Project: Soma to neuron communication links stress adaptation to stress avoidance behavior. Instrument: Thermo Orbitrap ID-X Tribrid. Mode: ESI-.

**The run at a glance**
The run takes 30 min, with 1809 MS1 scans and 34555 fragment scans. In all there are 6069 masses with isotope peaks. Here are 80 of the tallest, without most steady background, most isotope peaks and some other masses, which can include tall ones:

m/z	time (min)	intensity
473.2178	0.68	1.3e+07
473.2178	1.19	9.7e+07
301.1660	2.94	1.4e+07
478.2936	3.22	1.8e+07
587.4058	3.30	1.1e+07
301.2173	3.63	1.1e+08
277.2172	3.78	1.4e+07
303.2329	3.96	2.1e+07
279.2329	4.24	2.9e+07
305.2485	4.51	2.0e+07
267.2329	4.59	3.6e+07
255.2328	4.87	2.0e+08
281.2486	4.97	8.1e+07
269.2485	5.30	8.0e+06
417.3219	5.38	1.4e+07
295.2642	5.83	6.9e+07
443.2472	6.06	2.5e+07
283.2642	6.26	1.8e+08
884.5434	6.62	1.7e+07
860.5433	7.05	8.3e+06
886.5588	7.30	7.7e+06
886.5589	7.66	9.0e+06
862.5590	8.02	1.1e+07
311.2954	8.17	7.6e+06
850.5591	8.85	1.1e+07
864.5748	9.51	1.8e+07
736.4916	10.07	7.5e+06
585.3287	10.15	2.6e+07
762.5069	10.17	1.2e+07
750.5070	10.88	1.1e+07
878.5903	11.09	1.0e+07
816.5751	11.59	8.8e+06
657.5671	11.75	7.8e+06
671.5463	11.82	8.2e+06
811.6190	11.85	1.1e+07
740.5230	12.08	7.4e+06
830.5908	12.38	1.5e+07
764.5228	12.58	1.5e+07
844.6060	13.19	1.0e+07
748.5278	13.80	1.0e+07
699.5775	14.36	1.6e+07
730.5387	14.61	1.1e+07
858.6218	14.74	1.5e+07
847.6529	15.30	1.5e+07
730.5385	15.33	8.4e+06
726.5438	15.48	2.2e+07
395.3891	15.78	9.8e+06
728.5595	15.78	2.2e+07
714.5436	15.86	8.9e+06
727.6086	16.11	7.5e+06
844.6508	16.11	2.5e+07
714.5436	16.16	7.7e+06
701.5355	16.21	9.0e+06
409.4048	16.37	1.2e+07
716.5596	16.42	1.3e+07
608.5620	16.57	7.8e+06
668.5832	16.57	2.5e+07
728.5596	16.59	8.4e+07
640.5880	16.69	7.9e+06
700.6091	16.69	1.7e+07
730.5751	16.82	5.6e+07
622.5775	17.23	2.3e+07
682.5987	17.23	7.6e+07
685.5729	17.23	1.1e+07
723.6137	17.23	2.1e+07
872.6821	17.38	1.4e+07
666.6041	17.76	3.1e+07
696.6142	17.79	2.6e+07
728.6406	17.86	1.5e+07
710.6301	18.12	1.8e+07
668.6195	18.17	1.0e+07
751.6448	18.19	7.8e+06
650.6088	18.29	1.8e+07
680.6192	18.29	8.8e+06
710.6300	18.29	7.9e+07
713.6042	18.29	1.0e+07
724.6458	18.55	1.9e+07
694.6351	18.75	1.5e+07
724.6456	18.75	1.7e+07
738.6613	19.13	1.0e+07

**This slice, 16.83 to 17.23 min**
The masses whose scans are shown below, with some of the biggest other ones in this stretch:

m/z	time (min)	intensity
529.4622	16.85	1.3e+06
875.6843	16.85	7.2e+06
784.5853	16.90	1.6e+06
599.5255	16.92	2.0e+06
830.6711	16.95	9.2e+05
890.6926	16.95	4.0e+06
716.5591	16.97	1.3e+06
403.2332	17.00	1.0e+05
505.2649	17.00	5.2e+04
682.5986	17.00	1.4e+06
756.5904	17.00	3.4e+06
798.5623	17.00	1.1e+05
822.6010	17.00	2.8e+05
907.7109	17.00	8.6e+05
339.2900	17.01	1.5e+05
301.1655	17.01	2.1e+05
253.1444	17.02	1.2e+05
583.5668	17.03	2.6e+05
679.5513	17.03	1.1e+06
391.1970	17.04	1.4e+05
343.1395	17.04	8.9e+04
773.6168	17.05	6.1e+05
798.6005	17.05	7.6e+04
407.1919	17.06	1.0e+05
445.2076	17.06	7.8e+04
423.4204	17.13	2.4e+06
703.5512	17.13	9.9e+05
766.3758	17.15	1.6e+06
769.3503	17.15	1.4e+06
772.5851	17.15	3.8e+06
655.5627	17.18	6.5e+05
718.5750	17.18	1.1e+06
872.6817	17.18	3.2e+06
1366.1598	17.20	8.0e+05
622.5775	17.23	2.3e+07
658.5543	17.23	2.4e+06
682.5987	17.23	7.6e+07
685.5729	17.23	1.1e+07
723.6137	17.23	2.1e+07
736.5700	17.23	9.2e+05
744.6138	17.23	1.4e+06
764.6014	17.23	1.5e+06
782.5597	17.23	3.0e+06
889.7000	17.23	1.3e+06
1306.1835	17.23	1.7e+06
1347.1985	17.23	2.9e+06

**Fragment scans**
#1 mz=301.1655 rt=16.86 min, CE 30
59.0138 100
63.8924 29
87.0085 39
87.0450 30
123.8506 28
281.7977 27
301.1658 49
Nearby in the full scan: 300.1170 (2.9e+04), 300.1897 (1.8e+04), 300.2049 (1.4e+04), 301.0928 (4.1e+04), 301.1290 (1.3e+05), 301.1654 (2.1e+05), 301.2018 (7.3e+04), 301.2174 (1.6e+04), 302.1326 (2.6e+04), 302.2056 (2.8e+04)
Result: Ion formula C15H25O6-; adduct and structure open. Estimated probability 0.99.
Peak formulas, by exact mass: m/z 59.0138 C2H3O2-; m/z 87.0085 C3H3O3-; m/z 87.0450 C4H7O2-; m/z 301.1658 precursor

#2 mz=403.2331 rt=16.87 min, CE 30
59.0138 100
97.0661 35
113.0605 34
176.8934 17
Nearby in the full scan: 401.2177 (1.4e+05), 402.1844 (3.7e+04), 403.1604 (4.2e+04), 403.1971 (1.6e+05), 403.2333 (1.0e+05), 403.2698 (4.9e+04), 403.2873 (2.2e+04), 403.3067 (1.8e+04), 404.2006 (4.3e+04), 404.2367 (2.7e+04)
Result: Ion formula C20H35O8-; adduct and structure open. Estimated probability 0.98.
Peak formulas, by exact mass: m/z 59.0138 C2H3O2-; m/z 97.0661 C6H9O-; m/z 113.0605 C6H9O2-

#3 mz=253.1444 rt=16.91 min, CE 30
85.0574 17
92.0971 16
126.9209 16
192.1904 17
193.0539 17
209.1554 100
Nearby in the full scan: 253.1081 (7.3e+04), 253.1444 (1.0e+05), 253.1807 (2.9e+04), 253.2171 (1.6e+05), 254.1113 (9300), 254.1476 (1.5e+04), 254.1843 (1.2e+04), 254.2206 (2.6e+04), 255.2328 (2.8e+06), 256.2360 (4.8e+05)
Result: Likely formula C14H22O4 ([M-H]-, ion C14H21O4-). Estimated probability 0.95.
Peak formulas, by exact mass: m/z 209.1554 C13H21O2-
Ranked candidates for C14H22O4 [M-H]-: 0.28 C=C1C(=O)OC(CCCCCCCC)C1C(=O)O; 0.04 4-methyl-2-octyl-5-oxo-2H-furan-3-carboxylic acid, CCCCCCCCC1OC(=O)C(C)=C1C(=O)O; 0.68 other

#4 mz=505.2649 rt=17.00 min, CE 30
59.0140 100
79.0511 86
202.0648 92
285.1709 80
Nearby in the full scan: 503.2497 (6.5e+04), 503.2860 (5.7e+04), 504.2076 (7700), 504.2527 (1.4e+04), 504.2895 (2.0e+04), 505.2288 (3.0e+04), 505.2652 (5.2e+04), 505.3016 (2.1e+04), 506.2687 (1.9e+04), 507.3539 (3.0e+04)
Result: Best ion formula, uncertain: C24H41O11-. Another ion of the same compound would help confirm this. Estimated probability 0.54.
Peak formulas, by exact mass: m/z 59.0140 C2H3O2-; m/z 285.1709 C15H25O5-

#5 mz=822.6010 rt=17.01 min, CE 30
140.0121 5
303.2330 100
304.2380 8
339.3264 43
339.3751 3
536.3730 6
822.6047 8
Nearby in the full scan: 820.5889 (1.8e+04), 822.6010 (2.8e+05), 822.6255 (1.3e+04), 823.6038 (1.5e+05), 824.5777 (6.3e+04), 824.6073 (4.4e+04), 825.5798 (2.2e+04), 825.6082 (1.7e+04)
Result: phosphatidylethanolamine; PE 20:4_22:0; C47H86NO8P; [M-H]-. Chain lengths come from the fragments; sn-positions and double-bond positions are open.
Peak formulas, by exact mass: m/z 140.0121 C2H7NO4P-; m/z 303.2330 C20H31O2-; m/z 339.3264 C22H43O2-; m/z 536.3730 C27H55NO7P-; m/z 822.6047 precursor

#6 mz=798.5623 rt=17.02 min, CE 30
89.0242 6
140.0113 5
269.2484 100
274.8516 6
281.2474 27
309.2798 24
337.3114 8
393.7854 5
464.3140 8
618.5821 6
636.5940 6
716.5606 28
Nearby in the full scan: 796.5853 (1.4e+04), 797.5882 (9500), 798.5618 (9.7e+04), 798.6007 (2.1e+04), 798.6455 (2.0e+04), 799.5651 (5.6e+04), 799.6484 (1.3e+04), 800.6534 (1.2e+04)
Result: Best ion formula, uncertain: C42H82NNaO9P-. Another ion of the same compound would help confirm this. Estimated probability 0.53.
Peak formulas, by exact mass: m/z 89.0242 C3H5O3-; m/z 269.2484 C17H33O2-; m/z 309.2798 C20H37O2-; m/z 337.3114 C22H41O2-; m/z 464.3140 C23H47NO6P-; m/z 636.5940 C40H78NO4-; m/z 716.5606 C40H79NO7P-

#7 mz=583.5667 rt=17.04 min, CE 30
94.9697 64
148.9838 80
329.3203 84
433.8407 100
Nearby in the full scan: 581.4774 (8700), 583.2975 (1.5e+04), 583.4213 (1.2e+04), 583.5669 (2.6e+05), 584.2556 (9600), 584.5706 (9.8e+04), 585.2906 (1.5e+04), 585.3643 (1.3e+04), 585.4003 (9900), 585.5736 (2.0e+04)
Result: Reads as inorganic or metal-containing ion. Estimated probability 0.65.

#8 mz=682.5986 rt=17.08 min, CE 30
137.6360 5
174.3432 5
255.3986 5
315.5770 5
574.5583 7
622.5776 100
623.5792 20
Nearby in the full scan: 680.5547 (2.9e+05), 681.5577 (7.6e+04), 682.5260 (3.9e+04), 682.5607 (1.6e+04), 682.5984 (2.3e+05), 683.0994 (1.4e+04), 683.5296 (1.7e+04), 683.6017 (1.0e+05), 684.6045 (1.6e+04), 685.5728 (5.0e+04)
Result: Ion formula C41H80NO6-; adduct and structure open. Estimated probability 1.00.
Peak formulas, by exact mass: m/z 574.5583 C38H72NO2-; m/z 622.5776 C39H76NO4-

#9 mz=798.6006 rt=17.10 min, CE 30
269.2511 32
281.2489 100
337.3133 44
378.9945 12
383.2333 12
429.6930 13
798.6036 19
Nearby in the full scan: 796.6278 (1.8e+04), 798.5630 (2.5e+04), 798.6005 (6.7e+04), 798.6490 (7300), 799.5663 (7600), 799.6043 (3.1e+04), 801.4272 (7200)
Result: Likely formula C45H86NO8P ([M-H]-, ion C45H85NO8P-).

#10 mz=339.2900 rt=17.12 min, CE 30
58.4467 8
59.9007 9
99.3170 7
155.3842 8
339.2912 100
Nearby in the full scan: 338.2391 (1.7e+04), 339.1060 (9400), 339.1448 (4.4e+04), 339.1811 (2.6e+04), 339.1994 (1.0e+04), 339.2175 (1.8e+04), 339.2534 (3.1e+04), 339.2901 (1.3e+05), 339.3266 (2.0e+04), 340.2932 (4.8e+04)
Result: Best ion formula, uncertain: C21H39O3-. This scan alone may not settle the call. The spectrum may be mixed.

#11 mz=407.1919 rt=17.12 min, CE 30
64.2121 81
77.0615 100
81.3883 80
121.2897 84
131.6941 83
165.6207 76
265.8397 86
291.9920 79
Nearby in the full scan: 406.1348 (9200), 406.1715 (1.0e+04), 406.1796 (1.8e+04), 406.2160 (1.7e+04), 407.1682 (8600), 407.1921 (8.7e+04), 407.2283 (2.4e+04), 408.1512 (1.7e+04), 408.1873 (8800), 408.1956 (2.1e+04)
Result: Best ion formula, uncertain: C18H31O10-. Much of the strong signal is not assigned to this ion.

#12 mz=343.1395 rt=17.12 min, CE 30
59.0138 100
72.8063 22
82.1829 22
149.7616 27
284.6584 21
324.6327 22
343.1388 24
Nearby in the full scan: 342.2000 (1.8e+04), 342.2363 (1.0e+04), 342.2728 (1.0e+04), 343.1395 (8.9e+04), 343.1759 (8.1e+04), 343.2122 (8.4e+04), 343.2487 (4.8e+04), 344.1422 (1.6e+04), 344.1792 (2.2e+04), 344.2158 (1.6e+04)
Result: Ion formula C16H23O8-; adduct and structure open. This scan alone may not settle the call. The spectrum may be mixed.

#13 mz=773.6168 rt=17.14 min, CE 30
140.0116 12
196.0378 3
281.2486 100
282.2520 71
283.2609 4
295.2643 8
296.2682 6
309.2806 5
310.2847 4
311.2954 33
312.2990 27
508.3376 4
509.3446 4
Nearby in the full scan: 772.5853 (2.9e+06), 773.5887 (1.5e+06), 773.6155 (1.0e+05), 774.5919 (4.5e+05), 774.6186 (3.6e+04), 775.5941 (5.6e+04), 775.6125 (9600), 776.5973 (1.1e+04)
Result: Likely formula C43H87N2O7P ([M-H]-, ion C43H86N2O7P-). Estimated probability 0.85. Likely class: Organic phosphoric acids and derivatives. This scan alone may not settle the call. The spectrum may be mixed.
Peak formulas, by exact mass: m/z 140.0116 C2H7NO4P-; m/z 281.2486 C18H33O2-; m/z 295.2643 C19H35O2-; m/z 309.2806 C20H37O2-; m/z 311.2954 C20H39O2-

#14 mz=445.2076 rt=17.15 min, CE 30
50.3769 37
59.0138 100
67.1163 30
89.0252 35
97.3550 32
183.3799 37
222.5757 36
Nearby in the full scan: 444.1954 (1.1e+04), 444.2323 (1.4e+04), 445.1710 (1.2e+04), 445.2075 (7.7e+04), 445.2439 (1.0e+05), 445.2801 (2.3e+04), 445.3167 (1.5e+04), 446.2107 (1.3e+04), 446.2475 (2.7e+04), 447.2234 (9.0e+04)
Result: Best ion formula, uncertain: C21H33O10-. This scan alone may not settle the call. Much of the strong signal is not assigned to this ion. The spectrum may be mixed.

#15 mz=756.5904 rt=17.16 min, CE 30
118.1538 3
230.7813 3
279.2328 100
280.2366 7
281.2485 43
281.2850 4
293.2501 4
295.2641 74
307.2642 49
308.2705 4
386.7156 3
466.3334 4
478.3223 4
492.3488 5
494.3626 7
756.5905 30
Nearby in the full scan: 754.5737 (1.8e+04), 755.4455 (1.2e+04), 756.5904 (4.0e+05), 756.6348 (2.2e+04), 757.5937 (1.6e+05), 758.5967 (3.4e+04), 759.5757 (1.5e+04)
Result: Ion formula C43H83NO7P-; adduct and structure open. Estimated probability 1.00. Likely class: Glycerophospholipids.
Peak formulas, by exact mass: m/z 279.2328 C18H31O2-; m/z 281.2485 C18H33O2-; m/z 281.2850 C19H37O-; m/z 295.2641 C19H35O2-; m/z 307.2642 C20H35O2-; m/z 494.3626 C25H53NO6P-; m/z 756.5905 precursor

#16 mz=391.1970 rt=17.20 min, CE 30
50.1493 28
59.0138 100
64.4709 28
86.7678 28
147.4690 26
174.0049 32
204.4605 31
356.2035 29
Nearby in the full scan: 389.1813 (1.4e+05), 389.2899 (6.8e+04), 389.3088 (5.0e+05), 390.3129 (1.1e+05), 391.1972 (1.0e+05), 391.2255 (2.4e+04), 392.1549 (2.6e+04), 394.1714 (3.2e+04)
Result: Best ion formula, uncertain: C18H31O9-. This scan alone may not settle the call. Much of the strong signal is not assigned to this ion.

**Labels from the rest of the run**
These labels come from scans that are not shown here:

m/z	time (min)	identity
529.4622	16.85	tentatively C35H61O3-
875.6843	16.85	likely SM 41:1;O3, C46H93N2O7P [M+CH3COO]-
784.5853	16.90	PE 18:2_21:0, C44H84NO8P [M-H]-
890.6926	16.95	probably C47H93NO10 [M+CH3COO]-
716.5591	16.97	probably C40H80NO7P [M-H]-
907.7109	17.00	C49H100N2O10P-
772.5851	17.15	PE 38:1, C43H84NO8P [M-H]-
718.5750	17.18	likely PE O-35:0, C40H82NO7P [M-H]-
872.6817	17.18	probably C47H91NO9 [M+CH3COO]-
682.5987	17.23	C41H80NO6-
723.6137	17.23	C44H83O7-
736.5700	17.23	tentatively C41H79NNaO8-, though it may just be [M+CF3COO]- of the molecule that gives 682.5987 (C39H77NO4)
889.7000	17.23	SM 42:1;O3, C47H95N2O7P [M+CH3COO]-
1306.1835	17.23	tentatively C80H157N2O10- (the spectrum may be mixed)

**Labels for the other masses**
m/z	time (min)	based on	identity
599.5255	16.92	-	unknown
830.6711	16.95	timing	probably [M-H]- of the molecule that gives 890.6926 (C47H93NO10)
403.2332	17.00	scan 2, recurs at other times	C20H35O8- (perhaps background, or a peak's tail)
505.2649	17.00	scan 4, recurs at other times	tentatively C24H41O11- (perhaps background, or a peak's tail)
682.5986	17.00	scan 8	C41H80NO6-
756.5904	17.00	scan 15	C43H83NO7P-
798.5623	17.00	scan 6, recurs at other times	tentatively C42H82NNaO9P- (perhaps background, or a peak's tail)
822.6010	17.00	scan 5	PE 20:4_22:0, C47H86NO8P [M-H]-
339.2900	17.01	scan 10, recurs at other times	tentatively C21H39O3- (the spectrum may be mixed) (perhaps background, or a peak's tail)
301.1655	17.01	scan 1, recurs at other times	C15H25O6- (perhaps background, or a peak's tail)
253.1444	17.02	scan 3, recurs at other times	probably C14H22O4 [M-H]- (perhaps background, or a peak's tail)
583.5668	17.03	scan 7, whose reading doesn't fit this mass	unknown
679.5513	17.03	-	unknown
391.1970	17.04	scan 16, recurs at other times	tentatively C18H31O9- (the spectrum may be mixed) (perhaps background, or a peak's tail)
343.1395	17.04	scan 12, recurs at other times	probably C16H23O8- (the spectrum may be mixed) (perhaps background, or a peak's tail)
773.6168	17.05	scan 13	probably C43H87N2O7P [M-H]- (the spectrum may be mixed)
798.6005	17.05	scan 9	probably C45H86NO8P [M-H]-
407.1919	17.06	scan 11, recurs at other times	tentatively C18H31O10- (the spectrum may be mixed) (perhaps background, or a peak's tail)
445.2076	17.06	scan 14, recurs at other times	tentatively C21H33O10- (the spectrum may be mixed) (perhaps background, or a peak's tail)
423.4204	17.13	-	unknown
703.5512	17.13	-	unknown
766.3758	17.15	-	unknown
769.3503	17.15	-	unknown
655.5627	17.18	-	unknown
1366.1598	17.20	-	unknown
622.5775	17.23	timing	probably [M-H]- of the molecule that gives 682.5987 (C39H77NO4)
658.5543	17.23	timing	probably [M+Cl]- of the molecule that gives 682.5987 (C39H77NO4)
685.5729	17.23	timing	probably [M+NO3]- of the molecule that gives 682.5987 (C39H77NO4)
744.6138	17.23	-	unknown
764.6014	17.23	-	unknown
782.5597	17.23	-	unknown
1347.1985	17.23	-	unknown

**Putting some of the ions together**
- At 16.95 min, 2 masses probably come from one molecule, C47H93NO10: 890.6926 [M+CH3COO]- and 830.6711 [M-H]-.
- At 17.23 min, 4 masses probably come from one molecule, C39H77NO4: 682.5987 [M+CH3COO]-, 622.5775 [M-H]-, 658.5543 [M+Cl]- and 685.5729 [M+NO3]-.